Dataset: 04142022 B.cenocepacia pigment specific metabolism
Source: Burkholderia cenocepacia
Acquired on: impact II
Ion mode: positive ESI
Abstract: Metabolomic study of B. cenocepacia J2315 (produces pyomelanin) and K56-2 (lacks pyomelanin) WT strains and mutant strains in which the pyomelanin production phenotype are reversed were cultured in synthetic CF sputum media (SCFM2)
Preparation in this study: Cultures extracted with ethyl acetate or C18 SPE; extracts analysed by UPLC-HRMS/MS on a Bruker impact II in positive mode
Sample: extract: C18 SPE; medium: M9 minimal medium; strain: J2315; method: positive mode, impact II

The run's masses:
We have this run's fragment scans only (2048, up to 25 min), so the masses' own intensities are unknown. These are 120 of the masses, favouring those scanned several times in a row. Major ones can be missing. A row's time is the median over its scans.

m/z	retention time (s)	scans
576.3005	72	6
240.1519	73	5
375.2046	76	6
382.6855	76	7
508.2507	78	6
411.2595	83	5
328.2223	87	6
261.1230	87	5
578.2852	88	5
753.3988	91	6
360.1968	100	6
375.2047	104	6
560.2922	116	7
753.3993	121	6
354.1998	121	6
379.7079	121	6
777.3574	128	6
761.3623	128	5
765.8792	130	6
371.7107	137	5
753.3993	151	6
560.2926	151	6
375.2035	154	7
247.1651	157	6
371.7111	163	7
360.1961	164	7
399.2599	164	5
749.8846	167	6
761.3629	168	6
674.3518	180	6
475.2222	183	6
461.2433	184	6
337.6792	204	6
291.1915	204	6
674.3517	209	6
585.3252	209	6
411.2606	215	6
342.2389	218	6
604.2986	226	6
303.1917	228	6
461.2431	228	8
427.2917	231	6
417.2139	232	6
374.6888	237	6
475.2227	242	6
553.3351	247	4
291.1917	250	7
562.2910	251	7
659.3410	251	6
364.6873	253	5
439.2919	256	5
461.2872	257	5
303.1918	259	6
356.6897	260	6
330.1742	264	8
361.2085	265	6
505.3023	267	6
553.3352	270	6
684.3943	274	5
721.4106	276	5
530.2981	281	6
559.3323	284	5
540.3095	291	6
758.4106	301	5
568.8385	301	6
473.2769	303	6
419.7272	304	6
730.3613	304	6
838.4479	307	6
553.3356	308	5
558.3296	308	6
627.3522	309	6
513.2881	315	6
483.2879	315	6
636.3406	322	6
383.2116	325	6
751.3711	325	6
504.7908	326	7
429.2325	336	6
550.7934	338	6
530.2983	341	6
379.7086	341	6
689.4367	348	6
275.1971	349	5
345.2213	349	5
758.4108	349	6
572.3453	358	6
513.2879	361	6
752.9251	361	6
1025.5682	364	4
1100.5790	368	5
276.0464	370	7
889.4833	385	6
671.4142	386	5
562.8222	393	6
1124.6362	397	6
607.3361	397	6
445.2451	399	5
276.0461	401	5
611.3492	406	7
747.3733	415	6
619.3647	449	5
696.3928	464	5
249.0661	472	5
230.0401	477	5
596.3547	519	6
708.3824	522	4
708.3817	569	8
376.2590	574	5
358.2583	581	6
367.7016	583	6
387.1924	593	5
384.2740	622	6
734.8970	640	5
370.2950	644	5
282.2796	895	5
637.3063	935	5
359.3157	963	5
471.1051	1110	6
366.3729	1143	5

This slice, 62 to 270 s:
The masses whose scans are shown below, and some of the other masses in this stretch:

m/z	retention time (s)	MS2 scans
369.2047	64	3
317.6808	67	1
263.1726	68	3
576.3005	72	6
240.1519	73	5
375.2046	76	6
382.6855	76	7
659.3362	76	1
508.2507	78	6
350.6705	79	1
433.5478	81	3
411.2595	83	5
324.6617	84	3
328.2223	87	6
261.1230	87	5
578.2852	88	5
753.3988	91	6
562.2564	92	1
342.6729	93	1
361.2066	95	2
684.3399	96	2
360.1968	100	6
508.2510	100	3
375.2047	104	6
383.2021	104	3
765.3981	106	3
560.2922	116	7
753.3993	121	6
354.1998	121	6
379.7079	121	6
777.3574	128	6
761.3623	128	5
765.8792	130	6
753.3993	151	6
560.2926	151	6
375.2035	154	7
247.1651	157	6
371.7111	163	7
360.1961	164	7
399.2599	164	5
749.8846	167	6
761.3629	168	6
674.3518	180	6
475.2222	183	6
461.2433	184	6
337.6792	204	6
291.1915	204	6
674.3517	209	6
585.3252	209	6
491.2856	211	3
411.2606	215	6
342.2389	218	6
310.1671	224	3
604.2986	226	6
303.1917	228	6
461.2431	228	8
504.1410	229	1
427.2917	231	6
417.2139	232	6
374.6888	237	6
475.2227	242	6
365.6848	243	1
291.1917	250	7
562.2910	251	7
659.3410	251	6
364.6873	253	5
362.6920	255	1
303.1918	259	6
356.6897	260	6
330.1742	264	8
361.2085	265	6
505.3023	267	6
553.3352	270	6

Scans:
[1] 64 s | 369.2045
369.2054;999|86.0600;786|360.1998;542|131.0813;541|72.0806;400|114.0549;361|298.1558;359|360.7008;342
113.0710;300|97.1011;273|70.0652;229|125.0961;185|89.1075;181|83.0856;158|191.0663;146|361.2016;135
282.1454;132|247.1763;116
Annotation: Low-mass fragments fit 131.0813 C5H11N2O2+, 114.0549 C5H8NO2+, 113.0710 C5H9N2O+, 97.1011 C7H13+, 89.1075 C4H13N2+, 86.0600 C4H8NO+, 83.0856 C6H11+, 72.0806 C4H10N+, 70.0652 C4H8N+. Possible markers: 70.0652 (proline immonium). No confident formula. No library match.

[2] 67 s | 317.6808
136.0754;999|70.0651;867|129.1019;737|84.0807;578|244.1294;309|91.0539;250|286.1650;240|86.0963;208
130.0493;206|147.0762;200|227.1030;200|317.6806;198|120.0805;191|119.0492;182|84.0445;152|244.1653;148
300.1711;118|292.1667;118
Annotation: Low-mass fragments fit 91.0539 C7H7+, 86.0963 C5H12N+, 84.0807 C5H10N+, 84.0445 C4H6NO+, 70.0651 C4H8N+. Possible markers: 91.0539 (benzyl or tropylium), 86.0963 (leucine or isoleucine immonium), 84.0807 (lysine or pipecolate immonium). No confident formula. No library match.

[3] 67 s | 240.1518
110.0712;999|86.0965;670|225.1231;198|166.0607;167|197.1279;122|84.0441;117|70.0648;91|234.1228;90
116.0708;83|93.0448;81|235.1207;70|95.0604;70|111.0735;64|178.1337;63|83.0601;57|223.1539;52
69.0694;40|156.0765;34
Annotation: Low-mass fragments fit 110.0712 C5H8N3+, 95.0604 C5H7N2+, 93.0448 C5H5N2+, 86.0965 C5H12N+, 83.0601 C4H7N2+, 70.0648 C4H8N+. Possible markers: 110.0712 (histidine immonium), 86.0965 (leucine or isoleucine immonium). No confident formula. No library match.

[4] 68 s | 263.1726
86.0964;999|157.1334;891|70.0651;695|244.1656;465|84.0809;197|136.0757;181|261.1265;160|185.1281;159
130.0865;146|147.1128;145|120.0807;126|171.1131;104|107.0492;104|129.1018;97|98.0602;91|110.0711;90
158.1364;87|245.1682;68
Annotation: Low-mass fragments fit 171.1131 C8H15N2O2+, 147.1128 C6H15N2O2+, 130.0865 C6H12NO2+, 98.0602 C5H8NO+, 86.0964 C5H12N+, 84.0809 C5H10N+, 70.0651 C4H8N+. Possible markers: 86.0964 (leucine or isoleucine immonium), 84.0809 (lysine or pipecolate immonium), 70.0651 (proline immonium). No confident formula. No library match.

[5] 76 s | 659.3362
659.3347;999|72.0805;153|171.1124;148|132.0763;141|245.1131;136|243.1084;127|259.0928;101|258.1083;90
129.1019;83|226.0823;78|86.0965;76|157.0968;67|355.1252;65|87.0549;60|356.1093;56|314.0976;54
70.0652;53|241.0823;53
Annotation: C27H47N8O11+; most likely C27H46N8O11 as [M+H]+. No structure assigned.
Peak assignments: 70.0652 = C4H8N+; 72.0805 = C4H10N+; 86.0965 = C5H12N+; 87.0549 = C3H7N2O+; 129.1019 = C6H13N2O+; 132.0763 = C4H10N3O2+; 157.0968 = C7H13N2O2+; 171.1124 = C8H15N2O2+; 226.0823 = C9H12N3O4+; 241.0823 = C10H13N2O5+; 245.1131 = C10H17N2O5+; 258.1083 = C10H16N3O5+; 259.0928 = C10H15N2O6+; 659.3347 = precursor

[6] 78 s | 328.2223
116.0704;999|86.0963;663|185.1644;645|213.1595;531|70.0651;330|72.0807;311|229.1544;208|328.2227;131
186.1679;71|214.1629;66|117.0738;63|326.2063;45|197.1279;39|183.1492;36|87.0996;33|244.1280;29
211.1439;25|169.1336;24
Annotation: C16H30N3O4+; most likely C16H29N3O4 as [M+H]+. No structure assigned. Class: Carboxylic acids and derivatives.
Structure candidates for C16H29N3O4 [M+H]+, most likely first: 0.10 Ile-Val-Pro, CCC(C)C(N)C(=O)NC(C(=O)N1CCCC1C(=O)O)C(C)C; 0.08 Val-Ile-Pro, CCC(C)C(NC(=O)C(N)C(C)C)C(=O)N1CCCC1C(=O)O; 0.06 Leu-Val-Pro, CC(C)CC(N)C(=O)NC(C(=O)N1CCCC1C(=O)O)C(C)C; 0.04 Val-Leu-Pro, CC(C)CC(NC(=O)C(N)C(C)C)C(=O)N1CCCC1C(=O)O; 0.72 other
Peak assignments: 70.0651 = C4H8N+; 72.0807 = C4H10N+; 86.0963 = C5H12N+; 116.0704 = C5H10NO2+; 185.1644 = C10H21N2O+ loss of C6H9NO3; 213.1595 = C11H21N2O2+ loss of C5H9NO2; 229.1544 = C11H21N2O3+ loss of C5H9NO; 328.2227 = precursor

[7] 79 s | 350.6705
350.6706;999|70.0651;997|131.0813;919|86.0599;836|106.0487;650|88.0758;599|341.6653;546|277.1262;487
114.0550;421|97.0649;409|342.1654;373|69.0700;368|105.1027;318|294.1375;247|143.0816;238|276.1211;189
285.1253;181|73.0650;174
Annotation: Low-mass fragments fit 143.0816 C6H11N2O2+, 131.0813 C5H11N2O2+, 114.0550 C5H8NO2+, 105.1027 C4H13N2O+, 97.0649 C6H9O+, 88.0758 C4H10NO+, 86.0599 C4H8NO+, 73.0650 C4H9O+, 70.0651 C4H8N+, 69.0700 C5H9+. Possible markers: 70.0651 (proline immonium). No confident formula. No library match.

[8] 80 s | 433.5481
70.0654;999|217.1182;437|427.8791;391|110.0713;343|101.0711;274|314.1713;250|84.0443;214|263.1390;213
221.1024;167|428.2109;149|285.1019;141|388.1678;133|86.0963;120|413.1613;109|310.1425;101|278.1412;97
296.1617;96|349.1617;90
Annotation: Low-mass fragments fit 110.0713 C5H8N3+, 101.0711 C4H9N2O+, 86.0963 C5H12N+, 84.0443 C4H6NO+, 70.0654 C4H8N+. Possible markers: 110.0713 (histidine immonium), 84.0443 (glutamate or glutamine fragment), 70.0654 (proline immonium). No confident formula. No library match.

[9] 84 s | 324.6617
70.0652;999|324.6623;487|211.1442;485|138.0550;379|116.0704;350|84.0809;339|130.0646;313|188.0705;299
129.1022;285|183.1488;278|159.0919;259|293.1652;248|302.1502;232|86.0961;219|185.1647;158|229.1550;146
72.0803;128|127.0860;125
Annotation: Low-mass fragments fit 116.0704 C5H10NO2+, 86.0961 C5H12N+, 84.0809 C5H10N+, 72.0803 C4H10N+, 70.0652 C4H8N+. Possible markers: 86.0961 (leucine or isoleucine immonium), 84.0809 (lysine or pipecolate immonium), 70.0652 (proline immonium). No confident formula. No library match.

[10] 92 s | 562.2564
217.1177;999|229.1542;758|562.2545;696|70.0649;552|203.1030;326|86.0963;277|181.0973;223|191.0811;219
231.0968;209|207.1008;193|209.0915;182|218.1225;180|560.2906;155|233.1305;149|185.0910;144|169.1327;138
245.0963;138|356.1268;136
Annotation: Best ion formula, uncertain: C23H40N5O9S+. The call may need more than this one scan.
Peak assignments: 70.0649 = C4H8N+; 86.0963 = C5H12N+; 181.0973 = C9H13N2O2+; 185.0910 = C6H11N5O2+•; 191.0811 = C10H11N2O2+; 203.1030 = C8H15N2O4+; 207.1008 = C10H13N3O2+•; 229.1542 = C11H21N2O3+; 231.0968 = C7H13N5O4+•; 356.1268 = C15H22N3O5S+; 562.2545 = precursor

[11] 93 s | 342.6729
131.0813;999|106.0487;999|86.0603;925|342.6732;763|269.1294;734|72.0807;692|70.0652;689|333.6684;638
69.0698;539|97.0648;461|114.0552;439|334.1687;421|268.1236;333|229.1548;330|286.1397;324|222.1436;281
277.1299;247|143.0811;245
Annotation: Low-mass fragments fit 131.0813 C5H11N2O2+, 114.0552 C5H8NO2+, 86.0603 C4H8NO+, 72.0807 C4H10N+, 70.0652 C4H8N+, 69.0698 C5H9+. Possible markers: 70.0652 (proline immonium). No confident formula. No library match.

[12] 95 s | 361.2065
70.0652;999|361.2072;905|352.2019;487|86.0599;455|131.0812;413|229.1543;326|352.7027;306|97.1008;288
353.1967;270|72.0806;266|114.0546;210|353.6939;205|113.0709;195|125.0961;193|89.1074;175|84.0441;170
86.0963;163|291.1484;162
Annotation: Low-mass fragments fit 131.0812 C5H11N2O2+, 114.0546 C5H8NO2+, 113.0709 C5H9N2O+, 97.1008 C7H13+, 89.1074 C4H13N2+, 86.0963 C5H12N+, 86.0599 C4H8NO+, 84.0441 C4H6NO+, 72.0806 C4H10N+, 70.0652 C4H8N+. Possible markers: 86.0963 (leucine or isoleucine immonium), 84.0441 (glutamate or glutamine fragment), 70.0652 (proline immonium). No confident formula. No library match.

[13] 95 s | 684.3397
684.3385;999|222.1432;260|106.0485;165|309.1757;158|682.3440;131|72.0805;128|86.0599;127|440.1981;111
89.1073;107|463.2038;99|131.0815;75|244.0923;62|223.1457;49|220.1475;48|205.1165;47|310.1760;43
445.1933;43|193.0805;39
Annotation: Low-mass fragments fit 131.0815 C5H11N2O2+, 89.1073 C4H13N2+, 86.0599 C4H8NO+, 72.0805 C4H10N+. No confident formula. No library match.

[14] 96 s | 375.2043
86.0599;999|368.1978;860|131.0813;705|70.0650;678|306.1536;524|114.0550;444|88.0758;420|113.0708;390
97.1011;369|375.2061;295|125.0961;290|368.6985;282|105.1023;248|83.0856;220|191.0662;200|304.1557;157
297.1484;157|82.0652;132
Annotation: Low-mass fragments fit 131.0813 C5H11N2O2+, 114.0550 C5H8NO2+, 113.0708 C5H9N2O+, 105.1023 C4H13N2O+, 97.1011 C7H13+, 88.0758 C4H10NO+, 86.0599 C4H8NO+, 83.0856 C6H11+, 82.0652 C5H8N+, 70.0650 C4H8N+. Possible markers: 70.0650 (proline immonium). No confident formula. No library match.

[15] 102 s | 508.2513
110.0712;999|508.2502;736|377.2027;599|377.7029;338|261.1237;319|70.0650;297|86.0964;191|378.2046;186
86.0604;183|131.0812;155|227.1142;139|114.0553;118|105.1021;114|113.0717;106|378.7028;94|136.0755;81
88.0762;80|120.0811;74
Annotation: C22H34N7O7+; most likely C22H33N7O7 as [M+H]+. No structure assigned. This scan alone may not settle the call.
Structure candidates for C22H33N7O7 [M+H]+, most likely first: 0.17 CCC(C)C(NC(=O)CNC(=O)C1CCC(=O)N1)C(=O)NC(Cc1cnc[nH]1)C(=O)NC(C)C(=O)O (in silico); 0.83 other
Peak assignments: 70.0650 = C4H8N+; 86.0604 = C4H8NO+; 86.0964 = C5H12N+; 88.0762 = C4H10NO+; 105.1021 = C4H13N2O+; 110.0712 = C5H8N3+; 113.0717 = C5H9N2O+; 114.0553 = C5H8NO2+; 120.0811 = C8H10N+; 131.0812 = C5H11N2O2+; 136.0755 = C8H10NO+; 227.1142 = C9H15N4O3+; 261.1237 = C14H17N2O3+; 377.2027 = C15H29N4O7+ loss of C7H5N3; 508.2502 = precursor

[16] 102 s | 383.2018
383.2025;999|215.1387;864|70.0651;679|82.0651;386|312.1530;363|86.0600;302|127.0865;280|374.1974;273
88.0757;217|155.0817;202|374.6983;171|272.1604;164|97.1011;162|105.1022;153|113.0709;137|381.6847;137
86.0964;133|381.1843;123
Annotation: Low-mass fragments fit 155.0817 C7H11N2O2+, 113.0709 C5H9N2O+, 105.1022 C4H13N2O+, 97.1011 C7H13+, 88.0757 C4H10NO+, 86.0964 C5H12N+, 86.0600 C4H8NO+, 82.0651 C5H8N+, 70.0651 C4H8N+. Possible markers: 86.0964 (leucine or isoleucine immonium), 70.0651 (proline immonium). No confident formula. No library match.

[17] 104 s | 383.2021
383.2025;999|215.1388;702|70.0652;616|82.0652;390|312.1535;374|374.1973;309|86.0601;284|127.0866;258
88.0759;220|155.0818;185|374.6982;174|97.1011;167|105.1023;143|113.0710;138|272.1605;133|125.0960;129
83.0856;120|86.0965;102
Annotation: Low-mass fragments fit 155.0818 C7H11N2O2+, 113.0710 C5H9N2O+, 105.1023 C4H13N2O+, 97.1011 C7H13+, 88.0759 C4H10NO+, 86.0965 C5H12N+, 86.0601 C4H8NO+, 83.0856 C6H11+, 82.0652 C5H8N+, 70.0652 C4H8N+. Possible markers: 70.0652 (proline immonium). No confident formula. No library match.

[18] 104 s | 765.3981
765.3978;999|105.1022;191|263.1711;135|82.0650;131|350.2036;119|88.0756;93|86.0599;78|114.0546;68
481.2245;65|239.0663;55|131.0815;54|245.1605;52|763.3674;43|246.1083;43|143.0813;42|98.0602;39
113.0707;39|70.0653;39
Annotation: Low-mass fragments fit 143.0813 C6H11N2O2+, 131.0815 C5H11N2O2+, 114.0546 C5H8NO2+, 113.0707 C5H9N2O+, 105.1022 C4H13N2O+, 98.0602 C5H8NO+, 88.0756 C4H10NO+, 86.0599 C4H8NO+, 82.0650 C5H8N+, 70.0653 C4H8N+. Possible markers: 70.0653 (proline immonium). No confident formula. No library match.

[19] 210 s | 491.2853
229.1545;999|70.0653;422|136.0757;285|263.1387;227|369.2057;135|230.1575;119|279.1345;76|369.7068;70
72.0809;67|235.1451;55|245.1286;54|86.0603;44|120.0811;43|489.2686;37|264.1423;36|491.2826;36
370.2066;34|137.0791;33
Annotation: C25H39N4O6+; most likely C25H38N4O6 as [M+H]+. No structure assigned.
Peak assignments: 70.0653 = C4H8N+; 72.0809 = C4H10N+; 86.0603 = C4H8NO+; 120.0811 = C8H10N+; 136.0757 = C8H10NO+; 229.1545 = C11H21N2O3+; 235.1451 = C13H19N2O2+; 245.1286 = C14H17N2O2+; 263.1387 = C14H19N2O3+; 279.1345 = C14H19N2O4+; 369.2057 = C23H29O4+ loss of C2H10N4O2; 491.2826 = precursor

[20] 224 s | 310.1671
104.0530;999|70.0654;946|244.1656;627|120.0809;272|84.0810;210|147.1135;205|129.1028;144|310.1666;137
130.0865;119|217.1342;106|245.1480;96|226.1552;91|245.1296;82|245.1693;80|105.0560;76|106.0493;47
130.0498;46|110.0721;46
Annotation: The ion is C16H24NO5+. Possibly formed in the source.

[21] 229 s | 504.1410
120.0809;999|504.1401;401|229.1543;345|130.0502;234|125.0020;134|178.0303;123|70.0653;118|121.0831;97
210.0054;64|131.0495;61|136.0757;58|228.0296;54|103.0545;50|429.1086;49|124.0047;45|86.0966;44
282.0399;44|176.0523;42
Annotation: Low-mass fragments fit 130.0502 C5H8NO3+, 120.0809 C8H10N+, 70.0653 C4H8N+. Possible markers: 120.0809 (phenylalanine immonium). No confident formula. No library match.

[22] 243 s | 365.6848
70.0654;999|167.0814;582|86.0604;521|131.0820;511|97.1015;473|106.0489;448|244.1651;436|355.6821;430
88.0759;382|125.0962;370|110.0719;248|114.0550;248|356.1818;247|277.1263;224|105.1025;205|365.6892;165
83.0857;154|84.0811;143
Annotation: Low-mass fragments fit 131.0820 C5H11N2O2+, 125.0962 C8H13O+, 114.0550 C5H8NO2+, 105.1025 C4H13N2O+, 97.1015 C7H13+, 88.0759 C4H10NO+, 86.0604 C4H8NO+, 84.0811 C5H10N+, 83.0857 C6H11+, 70.0654 C4H8N+. Possible markers: 70.0654 (proline immonium). No confident formula. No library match.

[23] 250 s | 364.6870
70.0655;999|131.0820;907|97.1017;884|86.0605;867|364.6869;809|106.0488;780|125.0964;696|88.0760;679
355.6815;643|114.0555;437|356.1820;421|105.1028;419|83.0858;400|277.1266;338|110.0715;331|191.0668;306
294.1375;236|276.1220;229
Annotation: Low-mass fragments fit 131.0820 C5H11N2O2+, 125.0964 C8H13O+, 114.0555 C5H8NO2+, 110.0715 C5H8N3+, 105.1028 C4H13N2O+, 97.1017 C7H13+, 88.0760 C4H10NO+, 86.0605 C4H8NO+, 83.0858 C6H11+, 70.0655 C4H8N+. Possible markers: 110.0715 (histidine immonium), 70.0655 (proline immonium). No confident formula. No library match.

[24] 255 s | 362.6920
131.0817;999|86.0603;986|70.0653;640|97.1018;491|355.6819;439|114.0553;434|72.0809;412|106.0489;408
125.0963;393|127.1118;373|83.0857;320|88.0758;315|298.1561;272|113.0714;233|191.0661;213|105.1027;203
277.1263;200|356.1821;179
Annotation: Low-mass fragments fit 131.0817 C5H11N2O2+, 125.0963 C8H13O+, 114.0553 C5H8NO2+, 113.0714 C5H9N2O+, 105.1027 C4H13N2O+, 97.1018 C7H13+, 88.0758 C4H10NO+, 86.0603 C4H8NO+, 83.0857 C6H11+, 72.0809 C4H10N+, 70.0653 C4H8N+. Possible markers: 70.0653 (proline immonium). No confident formula. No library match.

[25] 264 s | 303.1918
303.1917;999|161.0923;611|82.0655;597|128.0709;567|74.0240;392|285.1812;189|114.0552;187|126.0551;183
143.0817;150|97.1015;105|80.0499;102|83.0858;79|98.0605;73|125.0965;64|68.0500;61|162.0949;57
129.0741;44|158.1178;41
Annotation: The ion is C14H27N2O5+. Class: Carboxylic acids and derivatives.
Peak assignments: 68.0500 = C4H6N+; 74.0240 = C2H4NO2+; 80.0499 = C5H6N+; 82.0655 = C5H8N+; 83.0858 = C6H11+; 97.1015 = C7H13+; 98.0605 = C5H8NO+; 114.0552 = C5H8NO2+ loss of C9H19NO3; 125.0965 = C8H13O+ loss of C6H14N2O4; 126.0551 = C6H8NO2+ loss of C8H19NO3; 128.0709 = C6H10NO2+ loss of C8H17NO3; 143.0817 = C6H11N2O2+ loss of C8H16O3; 158.1178 = C8H16NO2+ loss of C6H11NO3; 161.0923 = C6H13N2O3+ loss of C8H14O2; 285.1812 = C14H25N2O4+ loss of H2O; 303.1917 = precursor

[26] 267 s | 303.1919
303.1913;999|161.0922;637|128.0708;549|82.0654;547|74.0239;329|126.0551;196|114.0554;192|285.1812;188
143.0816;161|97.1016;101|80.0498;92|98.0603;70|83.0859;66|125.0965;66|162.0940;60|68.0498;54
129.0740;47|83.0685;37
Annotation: The ion is C14H27N2O5+.
Peak assignments: 68.0498 = C4H6N+; 74.0239 = C2H4NO2+; 80.0498 = C5H6N+; 82.0654 = C5H8N+; 83.0859 = C6H11+; 97.1016 = C7H13+; 98.0603 = C5H8NO+; 114.0554 = C5H8NO2+ loss of C9H19NO3; 125.0965 = C8H13O+ loss of C6H14N2O4; 126.0551 = C6H8NO2+ loss of C8H19NO3; 128.0708 = C6H10NO2+ loss of C8H17NO3; 143.0816 = C6H11N2O2+ loss of C8H16O3; 161.0922 = C6H13N2O3+ loss of C8H14O2; 285.1812 = C14H25N2O4+ loss of H2O; 303.1913 = precursor

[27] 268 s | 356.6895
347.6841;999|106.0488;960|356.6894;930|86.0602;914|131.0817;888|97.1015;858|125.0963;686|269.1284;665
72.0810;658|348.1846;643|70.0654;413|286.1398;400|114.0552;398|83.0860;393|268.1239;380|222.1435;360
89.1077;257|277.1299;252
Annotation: Low-mass fragments fit 131.0817 C5H11N2O2+, 125.0963 C8H13O+, 114.0552 C5H8NO2+, 97.1015 C7H13+, 89.1077 C4H13N2+, 86.0602 C4H8NO+, 83.0860 C6H11+, 72.0810 C4H10N+, 70.0654 C4H8N+. Possible markers: 70.0654 (proline immonium). No confident formula. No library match.

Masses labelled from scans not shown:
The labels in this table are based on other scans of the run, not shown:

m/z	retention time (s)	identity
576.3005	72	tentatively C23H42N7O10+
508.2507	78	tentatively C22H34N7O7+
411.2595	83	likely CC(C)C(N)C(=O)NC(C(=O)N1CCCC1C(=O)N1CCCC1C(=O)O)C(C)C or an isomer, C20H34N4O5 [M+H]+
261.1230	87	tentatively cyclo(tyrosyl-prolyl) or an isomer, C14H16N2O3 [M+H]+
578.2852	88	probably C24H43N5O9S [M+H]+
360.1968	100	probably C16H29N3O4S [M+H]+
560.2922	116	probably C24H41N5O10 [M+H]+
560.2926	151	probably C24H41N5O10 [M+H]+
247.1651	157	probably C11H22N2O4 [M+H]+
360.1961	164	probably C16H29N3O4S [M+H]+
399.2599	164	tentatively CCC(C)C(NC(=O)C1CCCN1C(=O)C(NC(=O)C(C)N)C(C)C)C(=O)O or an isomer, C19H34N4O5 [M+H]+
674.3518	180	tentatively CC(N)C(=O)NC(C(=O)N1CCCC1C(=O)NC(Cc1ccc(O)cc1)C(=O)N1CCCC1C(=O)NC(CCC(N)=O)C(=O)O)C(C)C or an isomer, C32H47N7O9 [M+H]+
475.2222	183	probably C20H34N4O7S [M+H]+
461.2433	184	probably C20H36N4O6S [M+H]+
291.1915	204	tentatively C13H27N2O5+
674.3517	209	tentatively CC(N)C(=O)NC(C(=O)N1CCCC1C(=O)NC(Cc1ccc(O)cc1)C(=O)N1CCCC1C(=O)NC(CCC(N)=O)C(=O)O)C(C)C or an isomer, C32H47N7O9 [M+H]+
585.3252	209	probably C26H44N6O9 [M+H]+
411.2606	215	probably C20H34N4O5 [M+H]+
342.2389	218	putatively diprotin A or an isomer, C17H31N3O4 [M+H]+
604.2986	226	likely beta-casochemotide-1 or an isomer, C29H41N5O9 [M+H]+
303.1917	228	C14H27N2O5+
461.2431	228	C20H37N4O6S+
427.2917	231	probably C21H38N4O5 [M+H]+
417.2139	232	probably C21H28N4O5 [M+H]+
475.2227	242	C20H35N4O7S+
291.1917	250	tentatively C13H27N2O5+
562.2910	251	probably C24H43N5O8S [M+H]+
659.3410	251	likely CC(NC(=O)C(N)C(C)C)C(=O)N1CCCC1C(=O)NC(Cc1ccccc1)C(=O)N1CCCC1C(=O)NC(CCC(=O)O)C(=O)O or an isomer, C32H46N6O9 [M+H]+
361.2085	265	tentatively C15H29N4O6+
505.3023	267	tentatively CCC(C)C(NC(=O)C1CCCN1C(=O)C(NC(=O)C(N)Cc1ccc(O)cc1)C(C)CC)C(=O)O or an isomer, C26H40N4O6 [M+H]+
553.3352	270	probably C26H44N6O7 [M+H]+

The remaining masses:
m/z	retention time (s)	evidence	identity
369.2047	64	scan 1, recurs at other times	unknown (perhaps background, or a peak's tail)
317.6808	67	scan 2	unknown
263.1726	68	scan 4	unknown
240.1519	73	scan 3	unknown
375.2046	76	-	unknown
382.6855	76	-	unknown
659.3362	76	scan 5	probably C27H46N8O11 [M+H]+
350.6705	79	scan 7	unknown
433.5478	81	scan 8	unknown
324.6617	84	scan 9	unknown
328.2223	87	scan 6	probably C16H29N3O4 [M+H]+
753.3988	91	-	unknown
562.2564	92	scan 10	tentatively C23H40N5O9S+
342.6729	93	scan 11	unknown
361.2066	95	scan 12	unknown
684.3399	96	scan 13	unknown
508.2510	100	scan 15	probably C22H33N7O7 [M+H]+
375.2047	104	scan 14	unknown
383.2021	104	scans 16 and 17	unknown
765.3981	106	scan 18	unknown
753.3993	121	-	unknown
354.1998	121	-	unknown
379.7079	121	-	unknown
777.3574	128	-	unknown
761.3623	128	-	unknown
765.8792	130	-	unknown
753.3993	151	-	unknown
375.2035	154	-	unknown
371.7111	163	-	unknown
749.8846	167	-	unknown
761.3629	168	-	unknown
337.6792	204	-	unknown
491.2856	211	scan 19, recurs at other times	probably C25H38N4O6 [M+H]+ (perhaps background, or a peak's tail)
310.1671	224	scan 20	probably C16H24NO5+
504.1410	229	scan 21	unknown
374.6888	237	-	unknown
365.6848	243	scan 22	unknown
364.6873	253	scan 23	unknown
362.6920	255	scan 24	unknown
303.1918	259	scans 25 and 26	C14H27N2O5+
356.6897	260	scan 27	unknown
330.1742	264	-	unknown